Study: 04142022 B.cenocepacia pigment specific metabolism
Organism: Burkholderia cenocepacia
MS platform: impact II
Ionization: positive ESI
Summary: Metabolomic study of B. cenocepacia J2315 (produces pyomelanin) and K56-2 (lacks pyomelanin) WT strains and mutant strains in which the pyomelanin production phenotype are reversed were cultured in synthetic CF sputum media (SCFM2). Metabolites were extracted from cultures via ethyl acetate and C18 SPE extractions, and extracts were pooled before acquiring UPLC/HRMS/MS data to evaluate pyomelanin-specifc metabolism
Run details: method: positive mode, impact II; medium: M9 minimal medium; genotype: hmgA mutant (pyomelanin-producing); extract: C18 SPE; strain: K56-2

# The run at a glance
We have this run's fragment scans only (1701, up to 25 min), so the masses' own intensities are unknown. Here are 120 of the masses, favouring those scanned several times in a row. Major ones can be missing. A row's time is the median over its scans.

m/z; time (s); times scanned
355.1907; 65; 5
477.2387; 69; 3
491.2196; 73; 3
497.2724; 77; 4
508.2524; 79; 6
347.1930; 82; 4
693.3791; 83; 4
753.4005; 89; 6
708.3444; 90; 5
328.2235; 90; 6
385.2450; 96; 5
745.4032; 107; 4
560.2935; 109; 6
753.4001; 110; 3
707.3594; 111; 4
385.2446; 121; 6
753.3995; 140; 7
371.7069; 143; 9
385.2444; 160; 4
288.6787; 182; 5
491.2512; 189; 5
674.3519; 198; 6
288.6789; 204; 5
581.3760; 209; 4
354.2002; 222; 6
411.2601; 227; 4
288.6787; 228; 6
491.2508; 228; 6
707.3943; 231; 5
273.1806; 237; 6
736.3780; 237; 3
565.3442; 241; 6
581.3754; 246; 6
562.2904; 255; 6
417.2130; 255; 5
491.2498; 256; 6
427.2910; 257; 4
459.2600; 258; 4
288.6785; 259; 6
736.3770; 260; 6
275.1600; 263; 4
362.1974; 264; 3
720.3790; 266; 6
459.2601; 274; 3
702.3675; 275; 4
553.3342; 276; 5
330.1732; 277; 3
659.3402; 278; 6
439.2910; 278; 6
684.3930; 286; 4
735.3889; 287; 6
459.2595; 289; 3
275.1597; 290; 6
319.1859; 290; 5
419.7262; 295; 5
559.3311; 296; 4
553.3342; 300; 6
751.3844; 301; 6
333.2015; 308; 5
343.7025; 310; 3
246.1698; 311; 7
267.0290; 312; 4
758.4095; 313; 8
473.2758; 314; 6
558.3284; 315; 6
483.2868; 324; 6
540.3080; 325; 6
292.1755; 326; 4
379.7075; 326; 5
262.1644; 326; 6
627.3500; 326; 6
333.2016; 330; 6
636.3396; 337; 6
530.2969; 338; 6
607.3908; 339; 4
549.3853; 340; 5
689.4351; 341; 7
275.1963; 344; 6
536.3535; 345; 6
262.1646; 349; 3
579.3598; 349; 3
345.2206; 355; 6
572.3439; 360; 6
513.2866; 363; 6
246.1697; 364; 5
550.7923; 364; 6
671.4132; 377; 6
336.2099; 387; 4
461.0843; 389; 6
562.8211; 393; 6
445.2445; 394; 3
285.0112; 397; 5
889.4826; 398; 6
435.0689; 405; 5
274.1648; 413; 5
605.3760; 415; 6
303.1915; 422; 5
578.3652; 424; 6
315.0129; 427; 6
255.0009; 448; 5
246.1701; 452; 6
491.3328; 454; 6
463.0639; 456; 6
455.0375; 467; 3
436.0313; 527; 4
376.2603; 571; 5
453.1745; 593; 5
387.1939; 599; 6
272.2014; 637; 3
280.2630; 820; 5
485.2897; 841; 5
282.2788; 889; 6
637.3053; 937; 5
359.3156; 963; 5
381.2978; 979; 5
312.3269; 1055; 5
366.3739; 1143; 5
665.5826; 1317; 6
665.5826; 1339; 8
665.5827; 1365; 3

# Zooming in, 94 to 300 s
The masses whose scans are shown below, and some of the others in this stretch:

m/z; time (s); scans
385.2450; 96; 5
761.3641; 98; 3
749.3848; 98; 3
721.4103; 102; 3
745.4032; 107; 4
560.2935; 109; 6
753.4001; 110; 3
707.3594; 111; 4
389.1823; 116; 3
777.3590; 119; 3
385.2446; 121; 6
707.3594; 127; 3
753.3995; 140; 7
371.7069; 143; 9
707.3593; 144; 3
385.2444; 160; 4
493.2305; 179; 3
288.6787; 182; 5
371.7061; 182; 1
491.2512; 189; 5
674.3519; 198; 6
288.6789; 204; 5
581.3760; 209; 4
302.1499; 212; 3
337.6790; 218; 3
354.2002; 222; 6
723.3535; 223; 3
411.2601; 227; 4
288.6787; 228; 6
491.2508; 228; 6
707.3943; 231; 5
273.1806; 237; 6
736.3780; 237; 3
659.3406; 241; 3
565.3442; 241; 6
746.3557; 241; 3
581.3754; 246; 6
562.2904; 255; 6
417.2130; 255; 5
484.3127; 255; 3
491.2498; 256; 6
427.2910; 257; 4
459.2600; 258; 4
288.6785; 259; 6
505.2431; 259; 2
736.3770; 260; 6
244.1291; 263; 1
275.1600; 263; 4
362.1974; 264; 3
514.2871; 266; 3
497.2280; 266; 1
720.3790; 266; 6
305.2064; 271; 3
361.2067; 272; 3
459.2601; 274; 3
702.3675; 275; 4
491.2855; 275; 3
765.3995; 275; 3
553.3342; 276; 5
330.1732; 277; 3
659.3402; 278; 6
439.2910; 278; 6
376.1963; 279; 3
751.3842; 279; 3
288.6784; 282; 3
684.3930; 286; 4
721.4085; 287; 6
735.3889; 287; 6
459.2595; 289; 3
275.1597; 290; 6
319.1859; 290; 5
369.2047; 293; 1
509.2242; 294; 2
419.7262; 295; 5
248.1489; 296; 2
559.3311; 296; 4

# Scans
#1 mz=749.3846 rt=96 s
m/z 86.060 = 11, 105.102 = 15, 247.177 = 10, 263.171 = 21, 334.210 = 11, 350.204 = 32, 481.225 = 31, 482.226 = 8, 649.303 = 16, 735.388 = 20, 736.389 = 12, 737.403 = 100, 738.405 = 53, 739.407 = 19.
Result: Low-mass fragments fit 105.102 C4H13N2O+, 86.060 C4H8NO+.

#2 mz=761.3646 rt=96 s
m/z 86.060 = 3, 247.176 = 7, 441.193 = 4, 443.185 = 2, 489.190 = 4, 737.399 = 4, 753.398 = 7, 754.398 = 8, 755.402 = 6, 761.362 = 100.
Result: Best ion formula, uncertain: C29H54N8NaO14+. This ion alone may not settle the call.

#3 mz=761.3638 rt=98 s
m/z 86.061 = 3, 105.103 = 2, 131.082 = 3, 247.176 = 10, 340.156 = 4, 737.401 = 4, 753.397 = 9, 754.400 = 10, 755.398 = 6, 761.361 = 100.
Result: Best ion formula, uncertain: C29H54N8NaO14+. This ion alone may not settle the call.

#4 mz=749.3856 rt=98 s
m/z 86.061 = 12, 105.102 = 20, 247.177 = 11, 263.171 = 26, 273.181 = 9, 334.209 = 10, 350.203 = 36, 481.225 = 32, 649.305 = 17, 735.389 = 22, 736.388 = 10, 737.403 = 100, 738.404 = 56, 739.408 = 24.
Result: Low-mass fragments fit 105.102 C4H13N2O+, 86.061 C4H8NO+.

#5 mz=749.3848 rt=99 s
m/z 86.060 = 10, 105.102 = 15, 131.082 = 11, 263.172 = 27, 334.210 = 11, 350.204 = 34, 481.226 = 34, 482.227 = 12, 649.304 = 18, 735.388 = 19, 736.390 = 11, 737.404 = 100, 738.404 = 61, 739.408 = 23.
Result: Low-mass fragments fit 105.102 C4H13N2O+, 86.060 C4H8NO+.

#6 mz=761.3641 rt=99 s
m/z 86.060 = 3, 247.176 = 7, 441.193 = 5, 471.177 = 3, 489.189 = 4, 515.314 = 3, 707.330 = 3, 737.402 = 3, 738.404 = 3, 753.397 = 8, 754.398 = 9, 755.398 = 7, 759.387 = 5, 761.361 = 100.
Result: Best ion formula, uncertain: C29H54N8NaO14+. This ion alone may not settle the call. Estimated probability 0.59.
Fragment ions: 86.060: C4H8NO+; 761.361: C29H54N8NaO14+ precursor

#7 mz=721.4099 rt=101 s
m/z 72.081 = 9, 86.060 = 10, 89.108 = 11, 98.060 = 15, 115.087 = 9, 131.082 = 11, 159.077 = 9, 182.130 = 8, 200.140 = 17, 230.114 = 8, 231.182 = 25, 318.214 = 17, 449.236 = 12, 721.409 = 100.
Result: Low-mass fragments fit 115.087 C5H11N2O+, 89.108 C4H13N2+, 86.060 C4H8NO+, 72.081 C4H10N+.

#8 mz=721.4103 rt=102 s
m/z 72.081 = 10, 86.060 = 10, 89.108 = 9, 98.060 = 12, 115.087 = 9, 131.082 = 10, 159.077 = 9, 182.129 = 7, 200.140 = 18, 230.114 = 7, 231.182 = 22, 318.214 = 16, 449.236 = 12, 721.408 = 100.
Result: Low-mass fragments fit 115.087 C5H11N2O+, 89.108 C4H13N2+, 86.060 C4H8NO+, 72.081 C4H10N+.

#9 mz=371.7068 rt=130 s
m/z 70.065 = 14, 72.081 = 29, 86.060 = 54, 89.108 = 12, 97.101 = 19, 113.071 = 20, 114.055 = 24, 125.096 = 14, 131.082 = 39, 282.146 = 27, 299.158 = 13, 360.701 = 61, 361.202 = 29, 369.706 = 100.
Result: Low-mass fragments fit 114.055 C5H8NO2+, 113.071 C5H9N2O+, 97.101 C7H13+, 89.108 C4H13N2+, 86.060 C4H8NO+, 72.081 C4H10N+, 70.065 C4H8N+.

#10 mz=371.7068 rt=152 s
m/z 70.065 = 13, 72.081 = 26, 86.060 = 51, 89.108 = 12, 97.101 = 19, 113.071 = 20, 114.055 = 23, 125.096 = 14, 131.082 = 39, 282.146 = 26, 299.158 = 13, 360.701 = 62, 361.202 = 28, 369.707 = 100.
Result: Low-mass fragments fit 114.055 C5H8NO2+, 113.071 C5H9N2O+, 97.101 C7H13+, 89.108 C4H13N2+, 86.060 C4H8NO+, 72.081 C4H10N+, 70.065 C4H8N+.

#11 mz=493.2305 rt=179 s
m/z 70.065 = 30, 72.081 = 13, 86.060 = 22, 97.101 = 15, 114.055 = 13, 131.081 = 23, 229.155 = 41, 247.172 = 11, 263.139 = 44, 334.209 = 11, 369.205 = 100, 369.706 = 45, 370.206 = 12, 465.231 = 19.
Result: Low-mass fragments fit 114.055 C5H8NO2+, 97.101 C7H13+, 86.060 C4H8NO+, 72.081 C4H10N+, 70.065 C4H8N+.

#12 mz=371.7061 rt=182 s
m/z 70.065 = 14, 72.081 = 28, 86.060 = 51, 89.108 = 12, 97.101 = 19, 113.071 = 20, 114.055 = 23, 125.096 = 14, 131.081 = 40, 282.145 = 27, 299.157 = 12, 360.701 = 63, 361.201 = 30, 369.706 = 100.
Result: Low-mass fragments fit 114.055 C5H8NO2+, 113.071 C5H9N2O+, 97.101 C7H13+, 89.108 C4H13N2+, 86.060 C4H8NO+, 72.081 C4H10N+, 70.065 C4H8N+.

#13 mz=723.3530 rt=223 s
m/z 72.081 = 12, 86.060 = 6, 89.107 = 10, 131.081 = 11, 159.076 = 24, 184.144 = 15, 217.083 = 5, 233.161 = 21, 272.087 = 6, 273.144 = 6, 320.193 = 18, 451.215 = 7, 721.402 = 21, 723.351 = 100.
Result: Best ion formula, uncertain: C28H51N8O14+. Estimated probability 0.67.
Fragment ions: 72.081: C4H10N+; 86.060: C4H8NO+; 89.107: C4H13N2+; 131.081: C5H11N2O2+; 159.076: C6H11N2O3+; 184.144: C9H18N3O+; 233.161: C9H21N4O3+; 320.193: C12H26N5O5+; 723.351: C28H51N8O14+ precursor

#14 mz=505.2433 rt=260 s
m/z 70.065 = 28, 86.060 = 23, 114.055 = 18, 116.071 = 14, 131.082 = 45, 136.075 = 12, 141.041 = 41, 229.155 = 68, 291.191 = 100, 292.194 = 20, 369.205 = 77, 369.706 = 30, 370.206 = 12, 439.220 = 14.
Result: Best ion formula, uncertain: C23H38KN4O6+. This ion alone may not settle the call. Estimated probability 0.72.
Fragment ions: 70.065: C4H8N+; 86.060: C4H8NO+; 114.055: C5H8NO2+; 116.071: C5H10NO2+; 131.082: C5H11N2O2+; 136.075: C8H10NO+; 141.041: C4H5N4O2+; 229.155: C11H21N2O3+; 291.191: C13H27N2O5+; 439.220: C20H36KN2O6+

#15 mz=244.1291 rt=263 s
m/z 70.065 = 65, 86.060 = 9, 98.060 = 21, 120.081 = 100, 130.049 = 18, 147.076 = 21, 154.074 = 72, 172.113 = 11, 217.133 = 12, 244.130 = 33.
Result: Best ion formula, uncertain: C10H18N3O4+. May be an in-source fragment. Estimated probability 0.72.
Fragment ions: 70.065: C4H8N+; 86.060: C4H8NO+; 98.060: C5H8NO+; 120.081: C8H10N+; 130.049: C5H8NO3+; 147.076: C5H11N2O3+; 154.074: C7H10N2O2+•; 244.130: C10H18N3O4+ precursor

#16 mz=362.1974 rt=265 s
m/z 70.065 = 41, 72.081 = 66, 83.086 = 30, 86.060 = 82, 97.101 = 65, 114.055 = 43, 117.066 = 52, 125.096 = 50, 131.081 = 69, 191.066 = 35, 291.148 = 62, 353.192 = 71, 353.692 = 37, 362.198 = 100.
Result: Low-mass fragments fit 114.055 C5H8NO2+, 97.101 C7H13+, 86.060 C4H8NO+, 83.086 C6H11+, 72.081 C4H10N+, 70.065 C4H8N+.

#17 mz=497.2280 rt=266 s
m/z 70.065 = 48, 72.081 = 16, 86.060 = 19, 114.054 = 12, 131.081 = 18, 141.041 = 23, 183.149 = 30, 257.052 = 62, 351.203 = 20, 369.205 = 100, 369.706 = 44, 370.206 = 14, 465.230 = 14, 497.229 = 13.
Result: Low-mass fragments fit 131.081 C5H11N2O2+, 86.060 C4H8NO+, 72.081 C4H10N+, 70.065 C4H8N+.

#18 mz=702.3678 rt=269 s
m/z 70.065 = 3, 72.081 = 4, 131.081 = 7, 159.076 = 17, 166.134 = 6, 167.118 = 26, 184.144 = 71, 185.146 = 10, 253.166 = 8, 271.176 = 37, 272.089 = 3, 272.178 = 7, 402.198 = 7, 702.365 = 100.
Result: Low-mass fragments fit 159.076 C6H11N2O3+, 131.081 C5H11N2O2+, 72.081 C4H10N+.

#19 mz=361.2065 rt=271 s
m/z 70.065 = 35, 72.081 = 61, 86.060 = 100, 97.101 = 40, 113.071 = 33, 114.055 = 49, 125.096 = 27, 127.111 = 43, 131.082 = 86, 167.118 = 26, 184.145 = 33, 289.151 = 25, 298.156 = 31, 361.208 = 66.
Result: Best ion formula, uncertain: C15H29N4O6+. This spectrum alone may not be enough to confirm it. Estimated probability 0.75.
Candidates for C15H28N4O6 [M+H]+, with the chance of each: Ile-Gln-Thr, CCC(C)C(N)C(=O)NC(CCC(N)=O)C(=O)NC(C(=O)O)C(C)O (15%); Leu-Gln-Thr, CC(C)CC(N)C(=O)NC(CCC(N)=O)C(=O)NC(C(=O)O)C(C)O (5%); other (80%)
Fragment ions: 70.065: C4H8N+; 72.081: C4H10N+; 86.060: C4H8NO+; 97.101: C7H13+; 113.071: C5H9N2O+; 114.055: C5H8NO2+; 125.096: C8H13O+; 127.111: C8H15O+; 131.082: C5H11N2O2+; 167.118: C9H15N2O+; 184.145: C9H18N3O+; 289.151: C11H21N4O5+; 361.208: C15H29N4O6+ precursor

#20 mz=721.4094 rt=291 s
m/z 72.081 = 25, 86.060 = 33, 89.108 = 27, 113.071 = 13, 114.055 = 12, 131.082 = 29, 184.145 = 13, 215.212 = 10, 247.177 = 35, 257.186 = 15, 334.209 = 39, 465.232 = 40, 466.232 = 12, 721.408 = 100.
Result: Best ion formula, uncertain: C30H57N8O12+. Estimated probability 0.61.
Fragment ions: 72.081: C4H10N+; 86.060: C4H8NO+; 89.108: C4H13N2+; 113.071: C5H9N2O+; 114.055: C5H8NO2+; 131.082: C5H11N2O2+; 184.145: C9H18N3O+; 215.212: C12H27N2O+; 247.177: C10H23N4O3+; 257.186: C13H25N2O3+; 334.209: C13H28N5O5+; 721.408: C30H57N8O12+ precursor

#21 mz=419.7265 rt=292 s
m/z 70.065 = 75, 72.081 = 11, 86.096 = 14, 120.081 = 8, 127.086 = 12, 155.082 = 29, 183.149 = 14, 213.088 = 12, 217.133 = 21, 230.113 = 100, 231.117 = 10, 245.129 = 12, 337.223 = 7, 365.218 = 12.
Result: Low-mass fragments fit 120.081 C8H10N+, 86.096 C5H12N+, 72.081 C4H10N+, 70.065 C4H8N+.

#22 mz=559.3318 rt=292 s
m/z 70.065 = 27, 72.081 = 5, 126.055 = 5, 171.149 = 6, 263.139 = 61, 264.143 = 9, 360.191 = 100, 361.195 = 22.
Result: Likely CC(C)C(N)C(=O)NC(C(=O)N1CCCC1C(=O)N1CCCC1C(=O)NC(Cc1ccccc1)C(=O)O)C(C)C or a close isomer (C29H43N5O6, [M+H]+). Estimated probability 0.71. Class: Polypeptides. What was isolated is the M+1 isotope of that ion.

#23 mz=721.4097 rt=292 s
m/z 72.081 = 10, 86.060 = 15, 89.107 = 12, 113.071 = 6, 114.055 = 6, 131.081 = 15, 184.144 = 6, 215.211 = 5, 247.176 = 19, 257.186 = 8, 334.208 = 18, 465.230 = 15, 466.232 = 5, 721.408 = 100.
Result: Best ion formula, uncertain: C30H57N8O12+. Estimated probability 0.61.
Fragment ions: 72.081: C4H10N+; 86.060: C4H8NO+; 89.107: C4H13N2+; 113.071: C5H9N2O+; 114.055: C5H8NO2+; 131.081: C5H11N2O2+; 184.144: C9H18N3O+; 215.211: C12H27N2O+; 247.176: C10H23N4O3+; 257.186: C13H25N2O3+; 334.208: C13H28N5O5+; 721.408: C30H57N8O12+ precursor

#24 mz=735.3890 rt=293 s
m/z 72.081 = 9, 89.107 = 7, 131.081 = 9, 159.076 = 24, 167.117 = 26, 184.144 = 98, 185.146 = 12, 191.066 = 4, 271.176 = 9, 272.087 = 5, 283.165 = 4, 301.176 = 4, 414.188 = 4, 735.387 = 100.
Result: Best ion formula, uncertain: C30H55N8O13+. Estimated probability 0.58.
Fragment ions: 72.081: C4H10N+; 89.107: C4H13N2+; 131.081: C5H11N2O2+; 159.076: C6H11N2O3+; 167.117: C9H15N2O+; 184.144: C9H18N3O+; 271.176: C12H23N4O3+; 414.188: C18H28N3O8+; 735.387: C30H55N8O13+ precursor

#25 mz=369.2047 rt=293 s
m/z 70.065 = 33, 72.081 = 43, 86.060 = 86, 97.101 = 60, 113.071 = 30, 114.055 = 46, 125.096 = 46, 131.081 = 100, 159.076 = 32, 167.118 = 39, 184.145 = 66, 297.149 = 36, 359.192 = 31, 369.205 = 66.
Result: Low-mass fragments fit 159.076 C6H11N2O3+, 131.081 C5H11N2O2+, 114.055 C5H8NO2+, 113.071 C5H9N2O+, 97.101 C7H13+, 86.060 C4H8NO+, 72.081 C4H10N+, 70.065 C4H8N+.

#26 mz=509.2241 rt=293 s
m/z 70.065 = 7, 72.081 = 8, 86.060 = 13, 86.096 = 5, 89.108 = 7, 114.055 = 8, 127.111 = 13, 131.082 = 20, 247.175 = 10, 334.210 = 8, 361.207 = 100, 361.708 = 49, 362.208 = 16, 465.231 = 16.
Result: Low-mass fragments fit 114.055 C5H8NO2+, 89.108 C4H13N2+, 86.060 C4H8NO+, 72.081 C4H10N+, 70.065 C4H8N+.

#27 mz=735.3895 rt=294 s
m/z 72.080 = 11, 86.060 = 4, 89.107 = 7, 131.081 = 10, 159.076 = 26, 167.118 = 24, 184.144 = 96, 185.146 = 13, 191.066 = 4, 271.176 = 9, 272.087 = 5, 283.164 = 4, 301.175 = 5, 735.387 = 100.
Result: Best ion formula, uncertain: C30H55N8O13+. Estimated probability 0.58.
Fragment ions: 72.080: C4H10N+; 86.060: C4H8NO+; 89.107: C4H13N2+; 131.081: C5H11N2O2+; 159.076: C6H11N2O3+; 167.118: C9H15N2O+; 184.144: C9H18N3O+; 191.066: C6H11N2O5+; 271.176: C12H23N4O3+; 272.087: C10H14N3O6+; 735.387: C30H55N8O13+ precursor

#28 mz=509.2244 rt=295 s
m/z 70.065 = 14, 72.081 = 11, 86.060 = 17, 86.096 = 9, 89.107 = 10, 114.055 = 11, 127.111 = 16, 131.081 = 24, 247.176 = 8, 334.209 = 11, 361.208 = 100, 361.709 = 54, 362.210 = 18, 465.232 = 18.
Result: Losses from the precursor: CO2 to 465.232. Low-mass fragments fit 131.081 C5H11N2O2+, 114.055 C5H8NO2+, 89.107 C4H13N2+, 86.096 C5H12N+, 86.060 C4H8NO+, 72.081 C4H10N+, 70.065 C4H8N+.

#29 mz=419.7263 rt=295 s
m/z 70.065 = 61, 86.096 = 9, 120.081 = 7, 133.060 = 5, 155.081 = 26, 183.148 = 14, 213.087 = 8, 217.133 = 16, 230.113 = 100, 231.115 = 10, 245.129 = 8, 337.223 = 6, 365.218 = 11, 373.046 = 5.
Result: Low-mass fragments fit 120.081 C8H10N+, 86.096 C5H12N+, 70.065 C4H8N+.

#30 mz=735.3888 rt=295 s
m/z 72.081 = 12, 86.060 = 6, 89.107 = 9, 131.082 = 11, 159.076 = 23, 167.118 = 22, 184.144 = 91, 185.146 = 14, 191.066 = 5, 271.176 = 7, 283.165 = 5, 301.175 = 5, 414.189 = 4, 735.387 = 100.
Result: Best ion formula, uncertain: C30H55N8O13+. Estimated probability 0.58.
Fragment ions: 72.081: C4H10N+; 86.060: C4H8NO+; 89.107: C4H13N2+; 131.082: C5H11N2O2+; 159.076: C6H11N2O3+; 167.118: C9H15N2O+; 184.144: C9H18N3O+; 191.066: C6H11N2O5+; 271.176: C12H23N4O3+; 414.189: C18H28N3O8+; 735.387: C30H55N8O13+ precursor

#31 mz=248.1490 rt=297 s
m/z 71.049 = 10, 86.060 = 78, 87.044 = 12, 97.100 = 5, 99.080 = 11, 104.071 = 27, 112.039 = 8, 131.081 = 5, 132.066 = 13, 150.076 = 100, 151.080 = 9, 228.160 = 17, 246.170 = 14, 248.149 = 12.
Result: Composition C11H22NO5+; not identified further. Estimated probability 0.99. Class: Carboxylic acids and derivatives.
Fragment ions: 71.049: C4H7O+; 86.060: C4H8NO+; 87.044: C4H7O2+; 97.100: C7H13+; 99.080: C6H11O+; 104.071: C4H10NO2+; 112.039: C5H6NO2+; 132.066: C5H10NO3+; 150.076: C5H12NO4+; 248.149: C11H22NO5+ precursor

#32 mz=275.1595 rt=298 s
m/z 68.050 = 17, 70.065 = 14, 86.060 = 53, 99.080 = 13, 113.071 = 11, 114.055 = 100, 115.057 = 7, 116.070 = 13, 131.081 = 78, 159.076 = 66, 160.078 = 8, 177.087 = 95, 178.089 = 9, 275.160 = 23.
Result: Composition C12H23N2O5+; not identified further. Estimated probability 1.00. Class: Carboxylic acids and derivatives.
Fragment ions: 68.050: C4H6N+; 70.065: C4H8N+; 86.060: C4H8NO+; 99.080: C6H11O+; 113.071: C5H9N2O+; 114.055: C5H8NO2+; 116.070: C5H10NO2+; 131.081: C5H11N2O2+; 159.076: C6H11N2O3+; 177.087: C6H13N2O4+; 275.160: C12H23N2O5+ precursor

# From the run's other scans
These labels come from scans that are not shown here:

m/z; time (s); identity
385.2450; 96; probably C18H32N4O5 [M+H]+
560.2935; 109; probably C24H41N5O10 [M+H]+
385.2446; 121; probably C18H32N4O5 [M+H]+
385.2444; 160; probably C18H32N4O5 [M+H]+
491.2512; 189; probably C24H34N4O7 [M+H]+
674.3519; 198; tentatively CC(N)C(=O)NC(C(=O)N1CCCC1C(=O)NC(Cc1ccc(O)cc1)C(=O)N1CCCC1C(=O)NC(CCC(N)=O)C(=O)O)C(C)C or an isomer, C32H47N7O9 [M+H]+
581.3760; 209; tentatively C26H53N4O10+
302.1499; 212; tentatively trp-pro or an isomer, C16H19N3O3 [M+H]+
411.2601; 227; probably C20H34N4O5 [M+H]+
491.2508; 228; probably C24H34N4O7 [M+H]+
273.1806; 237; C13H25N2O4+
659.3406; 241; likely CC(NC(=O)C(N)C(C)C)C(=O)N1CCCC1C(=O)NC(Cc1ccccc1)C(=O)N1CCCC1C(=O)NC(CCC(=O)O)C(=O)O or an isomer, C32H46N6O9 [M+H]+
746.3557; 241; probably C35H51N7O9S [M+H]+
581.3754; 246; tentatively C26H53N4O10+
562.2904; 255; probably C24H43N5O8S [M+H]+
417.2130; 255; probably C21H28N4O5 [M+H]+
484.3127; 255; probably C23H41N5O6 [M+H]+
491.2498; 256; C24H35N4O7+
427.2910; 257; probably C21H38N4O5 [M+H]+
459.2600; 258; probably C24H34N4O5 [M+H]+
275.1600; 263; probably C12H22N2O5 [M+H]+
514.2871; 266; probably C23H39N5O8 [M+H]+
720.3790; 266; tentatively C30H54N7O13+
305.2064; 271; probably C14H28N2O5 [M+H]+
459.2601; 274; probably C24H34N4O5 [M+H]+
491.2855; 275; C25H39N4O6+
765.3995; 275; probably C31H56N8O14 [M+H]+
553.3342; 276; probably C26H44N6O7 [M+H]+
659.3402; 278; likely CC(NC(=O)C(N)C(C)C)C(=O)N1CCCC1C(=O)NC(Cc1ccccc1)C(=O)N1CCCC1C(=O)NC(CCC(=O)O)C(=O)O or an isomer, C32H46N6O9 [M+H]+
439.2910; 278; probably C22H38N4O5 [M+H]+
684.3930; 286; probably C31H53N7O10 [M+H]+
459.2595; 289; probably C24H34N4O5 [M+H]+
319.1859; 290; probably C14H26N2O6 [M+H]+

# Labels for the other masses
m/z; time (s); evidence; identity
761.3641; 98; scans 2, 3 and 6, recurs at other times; tentatively C29H54N8NaO14+ (perhaps background, or a peak's tail)
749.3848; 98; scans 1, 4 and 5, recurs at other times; unassigned (perhaps background, or a peak's tail)
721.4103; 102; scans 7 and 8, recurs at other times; unassigned (perhaps background, or a peak's tail)
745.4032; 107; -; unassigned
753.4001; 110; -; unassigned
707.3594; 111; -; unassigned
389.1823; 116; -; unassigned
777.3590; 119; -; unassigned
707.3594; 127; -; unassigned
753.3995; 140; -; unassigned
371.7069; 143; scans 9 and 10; unassigned
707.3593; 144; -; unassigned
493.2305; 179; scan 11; unassigned
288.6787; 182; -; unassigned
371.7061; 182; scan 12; unassigned
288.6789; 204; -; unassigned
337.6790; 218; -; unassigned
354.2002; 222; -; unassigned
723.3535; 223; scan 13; tentatively C28H51N8O14+
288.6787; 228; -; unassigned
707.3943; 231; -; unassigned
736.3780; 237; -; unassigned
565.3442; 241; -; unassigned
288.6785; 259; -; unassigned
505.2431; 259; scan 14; tentatively C23H38KN4O6+
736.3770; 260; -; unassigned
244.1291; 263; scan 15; tentatively C10H18N3O4+
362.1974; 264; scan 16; unassigned
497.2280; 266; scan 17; unassigned
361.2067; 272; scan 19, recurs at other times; tentatively C15H29N4O6+ (perhaps background, or a peak's tail)
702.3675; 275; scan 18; unassigned
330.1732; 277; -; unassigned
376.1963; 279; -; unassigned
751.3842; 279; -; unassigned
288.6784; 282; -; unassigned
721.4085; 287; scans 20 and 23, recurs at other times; tentatively C30H57N8O12+ (perhaps background, or a peak's tail)
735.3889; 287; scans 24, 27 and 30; tentatively C30H55N8O13+
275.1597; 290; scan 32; C12H23N2O5+
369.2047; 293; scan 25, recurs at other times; unassigned (perhaps background, or a peak's tail)
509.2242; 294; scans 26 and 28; unassigned
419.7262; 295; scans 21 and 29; unassigned
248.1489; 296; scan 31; C11H22NO5+
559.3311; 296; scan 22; perhaps an isotope peak of C29H44N5O6+